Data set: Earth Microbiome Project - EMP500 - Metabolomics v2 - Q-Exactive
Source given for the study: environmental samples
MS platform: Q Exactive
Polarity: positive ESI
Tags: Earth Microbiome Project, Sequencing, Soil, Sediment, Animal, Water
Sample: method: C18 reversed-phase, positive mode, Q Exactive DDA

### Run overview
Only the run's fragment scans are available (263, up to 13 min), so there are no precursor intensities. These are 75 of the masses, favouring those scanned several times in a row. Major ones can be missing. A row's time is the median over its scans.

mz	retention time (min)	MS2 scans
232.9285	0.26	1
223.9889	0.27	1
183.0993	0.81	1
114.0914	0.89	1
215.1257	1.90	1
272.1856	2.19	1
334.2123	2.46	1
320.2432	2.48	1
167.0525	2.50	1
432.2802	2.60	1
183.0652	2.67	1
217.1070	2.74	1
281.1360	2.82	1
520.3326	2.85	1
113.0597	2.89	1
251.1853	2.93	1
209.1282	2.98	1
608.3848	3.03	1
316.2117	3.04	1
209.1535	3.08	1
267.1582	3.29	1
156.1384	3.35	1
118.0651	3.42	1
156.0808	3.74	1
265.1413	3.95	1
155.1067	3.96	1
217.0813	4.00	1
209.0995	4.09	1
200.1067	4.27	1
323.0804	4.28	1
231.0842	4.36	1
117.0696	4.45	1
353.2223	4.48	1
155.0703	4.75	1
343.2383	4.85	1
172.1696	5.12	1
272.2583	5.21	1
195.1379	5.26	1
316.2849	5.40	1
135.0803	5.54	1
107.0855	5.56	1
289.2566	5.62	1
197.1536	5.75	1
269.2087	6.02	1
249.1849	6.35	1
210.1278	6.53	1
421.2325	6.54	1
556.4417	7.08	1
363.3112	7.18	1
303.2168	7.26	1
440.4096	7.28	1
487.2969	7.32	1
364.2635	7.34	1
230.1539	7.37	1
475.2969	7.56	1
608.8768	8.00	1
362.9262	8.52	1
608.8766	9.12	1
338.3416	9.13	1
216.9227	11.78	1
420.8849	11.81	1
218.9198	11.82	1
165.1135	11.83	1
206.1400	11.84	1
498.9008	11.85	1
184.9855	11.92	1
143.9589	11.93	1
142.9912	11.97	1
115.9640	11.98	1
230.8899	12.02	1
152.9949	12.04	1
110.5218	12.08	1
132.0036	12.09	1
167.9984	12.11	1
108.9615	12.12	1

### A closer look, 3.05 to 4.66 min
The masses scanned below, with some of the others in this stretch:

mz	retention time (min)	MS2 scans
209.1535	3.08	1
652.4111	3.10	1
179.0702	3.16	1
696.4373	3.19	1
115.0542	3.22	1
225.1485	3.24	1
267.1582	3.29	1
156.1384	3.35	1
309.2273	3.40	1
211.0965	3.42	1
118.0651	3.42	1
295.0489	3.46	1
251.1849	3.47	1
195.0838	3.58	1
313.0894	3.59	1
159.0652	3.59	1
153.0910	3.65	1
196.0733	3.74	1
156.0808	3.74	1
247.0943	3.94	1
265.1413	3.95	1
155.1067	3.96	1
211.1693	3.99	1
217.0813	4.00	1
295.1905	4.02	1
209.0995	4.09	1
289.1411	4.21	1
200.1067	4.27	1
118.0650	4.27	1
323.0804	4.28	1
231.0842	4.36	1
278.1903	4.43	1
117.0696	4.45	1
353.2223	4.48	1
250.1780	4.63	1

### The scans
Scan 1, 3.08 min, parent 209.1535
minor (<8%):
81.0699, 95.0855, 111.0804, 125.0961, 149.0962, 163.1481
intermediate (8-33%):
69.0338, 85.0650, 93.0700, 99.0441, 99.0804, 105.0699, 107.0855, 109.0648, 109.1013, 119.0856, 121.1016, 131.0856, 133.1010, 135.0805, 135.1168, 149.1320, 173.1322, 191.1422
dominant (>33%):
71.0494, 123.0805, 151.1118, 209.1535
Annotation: The ion is C13H21O2+. (p = 1.00).
Peak formulas, by exact mass:
- 69.0338 C4H5O+ (loss of C9H16O)
- 71.0494 C4H7O+ (loss of C9H14O)
- 81.0699 C6H9+ (loss of C7H12O2)
- 85.0650 C5H9O+ (loss of C8H12O)
- 93.0700 C7H9+ (loss of C6H12O2)
- 95.0855 C7H11+ (loss of C6H10O2)
- 99.0441 C5H7O2+ (loss of C8H14)
- 99.0804 C6H11O+ (loss of C7H10O)
- 105.0699 C8H9+ (loss of C5H12O2)
- 107.0855 C8H11+ (loss of C5H10O2)
- 109.0648 C7H9O+ (loss of C6H12O)
- 109.1013 C8H13+ (loss of C5H8O2)
- 111.0804 C7H11O+ (loss of C6H10O)
- 119.0856 C9H11+ (loss of C4H10O2)
- 121.1016 C9H13+ (loss of C4H8O2)
- 123.0805 C8H11O+ (loss of C5H10O)
- 125.0961 C8H13O+ (loss of C5H8O)
- 131.0856 C10H11+
- 133.1010 C10H13+ (loss of C3H8O2)
- 135.0805 C9H11O+ (loss of C4H10O)
- 135.1168 C10H15+ (loss of C3H6O2)
- 149.0962 C10H13O+ (loss of C3H8O)
- 149.1320 C11H17+ (loss of C2H4O2)
- 151.1118 C10H15O+ (loss of C3H6O)
- 163.1481 C12H19+ (loss of CH2O2)
- 173.1322 C13H17+ (loss of 2 H2O)
- 191.1422 C13H19O+ (loss of H2O)
- 209.1535 precursor

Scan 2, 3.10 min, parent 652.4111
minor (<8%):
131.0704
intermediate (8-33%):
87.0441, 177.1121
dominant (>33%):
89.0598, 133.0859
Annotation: Formula C28H58O15, ion [M+NH4]+. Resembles HO-PEG14-OH (OCCOCCOCCOCCOCCOCCOCCOCCOCCOCCOCCOCCOCCOCCO) but not peak for peak; possibly an isomer.
Peak formulas, by exact mass:
- 87.0441 C4H7O2+
- 89.0598 C4H9O2+
- 131.0704 C6H11O3+
- 133.0859 C6H13O3+
- 177.1121 C8H17O4+

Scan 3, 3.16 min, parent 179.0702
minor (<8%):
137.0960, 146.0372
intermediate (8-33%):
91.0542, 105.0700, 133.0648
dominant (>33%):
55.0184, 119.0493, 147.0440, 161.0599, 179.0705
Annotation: Neutral formula C10H10O3 ([M+H]+); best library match Coniferyl aldehyde, SMILES COc1cc(C=CC=O)ccc1O. (Benzenoids / Phenols).
Peak formulas, by exact mass:
- 55.0184 C3H3O+ (loss of C7H8O2)
- 91.0542 C7H7+ benzyl/tropylium
- 105.0700 C8H9+ (loss of C2H2O3)
- 119.0493 C8H7O+ (loss of C2H4O2)
- 133.0648 C9H9O+ (loss of CH2O2)
- 147.0440 C9H7O2+ coumaroyl acylium
- 161.0599 C10H9O2+ (loss of H2O)
- 179.0705 precursor

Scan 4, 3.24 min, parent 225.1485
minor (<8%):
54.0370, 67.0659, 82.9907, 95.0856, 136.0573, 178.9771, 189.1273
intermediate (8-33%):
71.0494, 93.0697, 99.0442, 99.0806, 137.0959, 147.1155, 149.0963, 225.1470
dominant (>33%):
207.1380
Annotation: C13H21O3+; most likely C13H20O3 as [M+H]+. No structure assigned. (p = 0.91).
Peak formulas, by exact mass:
- 71.0494 C4H7O+ (loss of C9H14O2)
- 93.0697 C7H9+ (loss of C6H12O3)
- 95.0856 C7H11+ (loss of C6H10O3)
- 99.0442 C5H7O2+ (loss of C8H14O)
- 99.0806 C6H11O+ (loss of C7H10O2)
- 137.0959 C9H13O+ (loss of C4H8O2)
- 149.0963 C10H13O+ (loss of C3H8O2)
- 189.1273 C13H17O+ (loss of 2 H2O)
- 207.1380 C13H19O2+ (loss of H2O)
- 225.1470 precursor

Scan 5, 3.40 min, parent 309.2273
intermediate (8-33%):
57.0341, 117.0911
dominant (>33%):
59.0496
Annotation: C15H33O6+; most likely C15H32O6 as [M+H]+. No structure assigned. (p = 0.99). Class: Organooxygen compounds.
Structure candidates for C15H32O6 [M+H]+, most likely first:
- PPG (5), CC(O)COC(C)COC(C)COC(C)COC(C)CO (28%)
- CC(O)COCC(C)OC(C)COCC(C)OC(C)CO (8%)
- CC(O)COC(C)COCC(C)OCC(C)OCC(C)O (4%)
- OCCCOCCCOCCCOCCCOCCCO (3%)
- not listed (57%)
Peak formulas, by exact mass:
- 57.0341 C3H5O+
- 59.0496 C3H7O+
- 117.0911 C6H13O2+ (loss of C9H20O4)

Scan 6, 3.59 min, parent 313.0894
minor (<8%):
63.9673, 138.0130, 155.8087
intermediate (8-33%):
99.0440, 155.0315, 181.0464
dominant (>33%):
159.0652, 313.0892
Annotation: C12H18NaO8+; most likely C12H18O8 as [M+Na]+. No structure assigned. (p = 0.99).
Structure candidates for C12H18O8 [M+Na]+, most likely first:
- COC(=O)CCC(=O)OCCOC(=O)CCC(=O)OC (17%)
- 2-(2-acetyloxypropanoyloxy)ethyl 2-acetyloxypropanoate, CC(=O)OC(C)C(=O)OCCOC(=O)C(C)OC(C)=O (11%)
- 2,3-diacetyloxypropyl 2-acetyloxypropanoate, CC(=O)OCC(COC(=O)C(C)OC(C)=O)OC(C)=O (10%)
- 2-(3-acetyloxypropanoyloxy)ethyl 3-acetyloxypropanoate, CC(=O)OCCC(=O)OCCOC(=O)CCOC(C)=O (9%)
- not listed (53%)
Peak formulas, by exact mass:
- 99.0440 C5H7O2+
- 155.0315 C5H8NaO4+ (loss of C7H10O4)
- 159.0652 C7H11O4+ (loss of C5H7NaO4)
- 181.0464 C7H10NaO4+ (loss of C5H8O4)
- 313.0892 precursor

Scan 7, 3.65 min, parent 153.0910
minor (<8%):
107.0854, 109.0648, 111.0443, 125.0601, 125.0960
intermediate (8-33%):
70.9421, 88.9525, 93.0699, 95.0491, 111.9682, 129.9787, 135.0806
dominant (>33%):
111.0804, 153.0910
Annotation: The ion is C9H13O2+. (p = 0.94).
Peak formulas, by exact mass:
- 93.0699 C7H9+ (loss of C2H4O2)
- 95.0491 C6H7O+ (loss of C3H6O)
- 107.0854 C8H11+ (loss of CH2O2)
- 109.0648 C7H9O+ (loss of C2H4O)
- 111.0443 C6H7O2+ (loss of C3H6)
- 111.0804 C7H11O+ (loss of C2H2O)
- 125.0601 C7H9O2+ (loss of C2H4)
- 125.0960 C8H13O+ (loss of CO)
- 135.0806 C9H11O+ (loss of H2O)
- 153.0910 precursor

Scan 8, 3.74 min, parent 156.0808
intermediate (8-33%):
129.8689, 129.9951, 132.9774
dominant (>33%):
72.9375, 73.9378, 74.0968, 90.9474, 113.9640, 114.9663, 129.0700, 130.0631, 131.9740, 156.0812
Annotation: The ion is C11H10N+. A better scan would help confirm this.

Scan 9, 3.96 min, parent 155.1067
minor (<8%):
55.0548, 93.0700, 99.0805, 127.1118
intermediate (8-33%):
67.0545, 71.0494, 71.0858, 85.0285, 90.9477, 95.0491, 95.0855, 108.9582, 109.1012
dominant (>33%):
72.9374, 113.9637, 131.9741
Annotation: C9H15O2+; most likely C9H14O2 as [M+H]+. No structure assigned. Much of the strong signal is not assigned to this ion.

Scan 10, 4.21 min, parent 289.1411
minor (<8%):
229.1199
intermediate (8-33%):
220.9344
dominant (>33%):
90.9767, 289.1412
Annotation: Best ion formula, uncertain: C15H22NaO4+. A better scan would help confirm this. Much of the strong signal is not assigned to this ion.

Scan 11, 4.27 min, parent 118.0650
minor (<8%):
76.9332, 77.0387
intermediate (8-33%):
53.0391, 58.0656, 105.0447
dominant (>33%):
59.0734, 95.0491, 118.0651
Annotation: The ion is C8H8N+.

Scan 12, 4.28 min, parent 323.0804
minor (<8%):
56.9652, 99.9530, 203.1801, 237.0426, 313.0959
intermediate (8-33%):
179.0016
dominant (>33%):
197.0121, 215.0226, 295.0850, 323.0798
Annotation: Reads as metal adduct ion. (p = 0.71)

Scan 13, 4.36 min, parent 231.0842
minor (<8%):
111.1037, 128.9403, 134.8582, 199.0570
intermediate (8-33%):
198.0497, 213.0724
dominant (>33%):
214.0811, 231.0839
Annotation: C14H15OS+; most likely C14H14OS as [M+H]+. No structure assigned. (p = 0.87).
Peak formulas, by exact mass:
- 198.0497 C13H10S+•
- 199.0570 C13H11S+ (loss of CH4O)
- 213.0724 C14H13S+ (loss of H2O)
- 214.0811 C14H14S+•
- 231.0839 precursor

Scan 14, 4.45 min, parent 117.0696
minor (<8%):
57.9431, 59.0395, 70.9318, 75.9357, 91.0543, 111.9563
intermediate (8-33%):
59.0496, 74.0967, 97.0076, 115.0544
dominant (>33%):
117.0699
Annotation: The ion is C9H9+. A better scan would help confirm this.

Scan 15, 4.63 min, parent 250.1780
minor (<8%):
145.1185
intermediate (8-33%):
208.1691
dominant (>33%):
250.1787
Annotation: C13H25NNaO2+; most likely C13H25NO2 as [M+Na]+. No structure assigned. Another ion of the same compound would help confirm this. (p = 0.80).
Peak formulas, by exact mass:
- 208.1691 C13H22NO+
- 250.1787 precursor

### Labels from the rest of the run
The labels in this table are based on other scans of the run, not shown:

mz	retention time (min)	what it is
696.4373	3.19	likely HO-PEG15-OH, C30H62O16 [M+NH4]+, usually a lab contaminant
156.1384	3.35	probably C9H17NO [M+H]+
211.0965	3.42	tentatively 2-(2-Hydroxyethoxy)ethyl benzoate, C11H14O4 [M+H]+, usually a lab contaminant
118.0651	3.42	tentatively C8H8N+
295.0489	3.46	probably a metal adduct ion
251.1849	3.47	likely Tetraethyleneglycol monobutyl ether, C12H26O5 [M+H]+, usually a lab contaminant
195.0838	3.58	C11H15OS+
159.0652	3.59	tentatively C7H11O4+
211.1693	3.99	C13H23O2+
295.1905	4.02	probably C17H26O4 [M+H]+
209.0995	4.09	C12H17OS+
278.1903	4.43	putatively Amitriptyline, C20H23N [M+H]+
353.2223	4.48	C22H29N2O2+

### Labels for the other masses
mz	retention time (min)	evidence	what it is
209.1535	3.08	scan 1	C13H21O2+
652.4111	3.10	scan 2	tentatively HO-PEG14-OH or an isomer, C28H58O15 [M+NH4]+, usually a lab contaminant
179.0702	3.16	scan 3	putatively Coniferyl aldehyde, C10H10O3 [M+H]+
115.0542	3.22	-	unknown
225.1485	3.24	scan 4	probably C13H20O3 [M+H]+
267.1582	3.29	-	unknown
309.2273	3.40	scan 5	probably C15H32O6 [M+H]+
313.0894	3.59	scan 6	probably C12H18O8 [M+Na]+
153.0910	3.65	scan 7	C9H13O2+
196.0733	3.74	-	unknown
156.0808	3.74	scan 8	probably C11H10N+
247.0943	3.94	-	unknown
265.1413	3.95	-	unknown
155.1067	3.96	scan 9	probably C9H14O2 [M+H]+ (the spectrum may be mixed)
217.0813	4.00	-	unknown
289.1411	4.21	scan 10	tentatively C15H22NaO4+ (the spectrum may be mixed)
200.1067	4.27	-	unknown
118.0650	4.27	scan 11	probably C8H8N+
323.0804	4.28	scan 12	probably a metal adduct ion
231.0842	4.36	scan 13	probably C14H14OS [M+H]+
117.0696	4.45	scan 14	probably C9H9+
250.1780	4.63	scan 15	probably C13H25NO2 [M+Na]+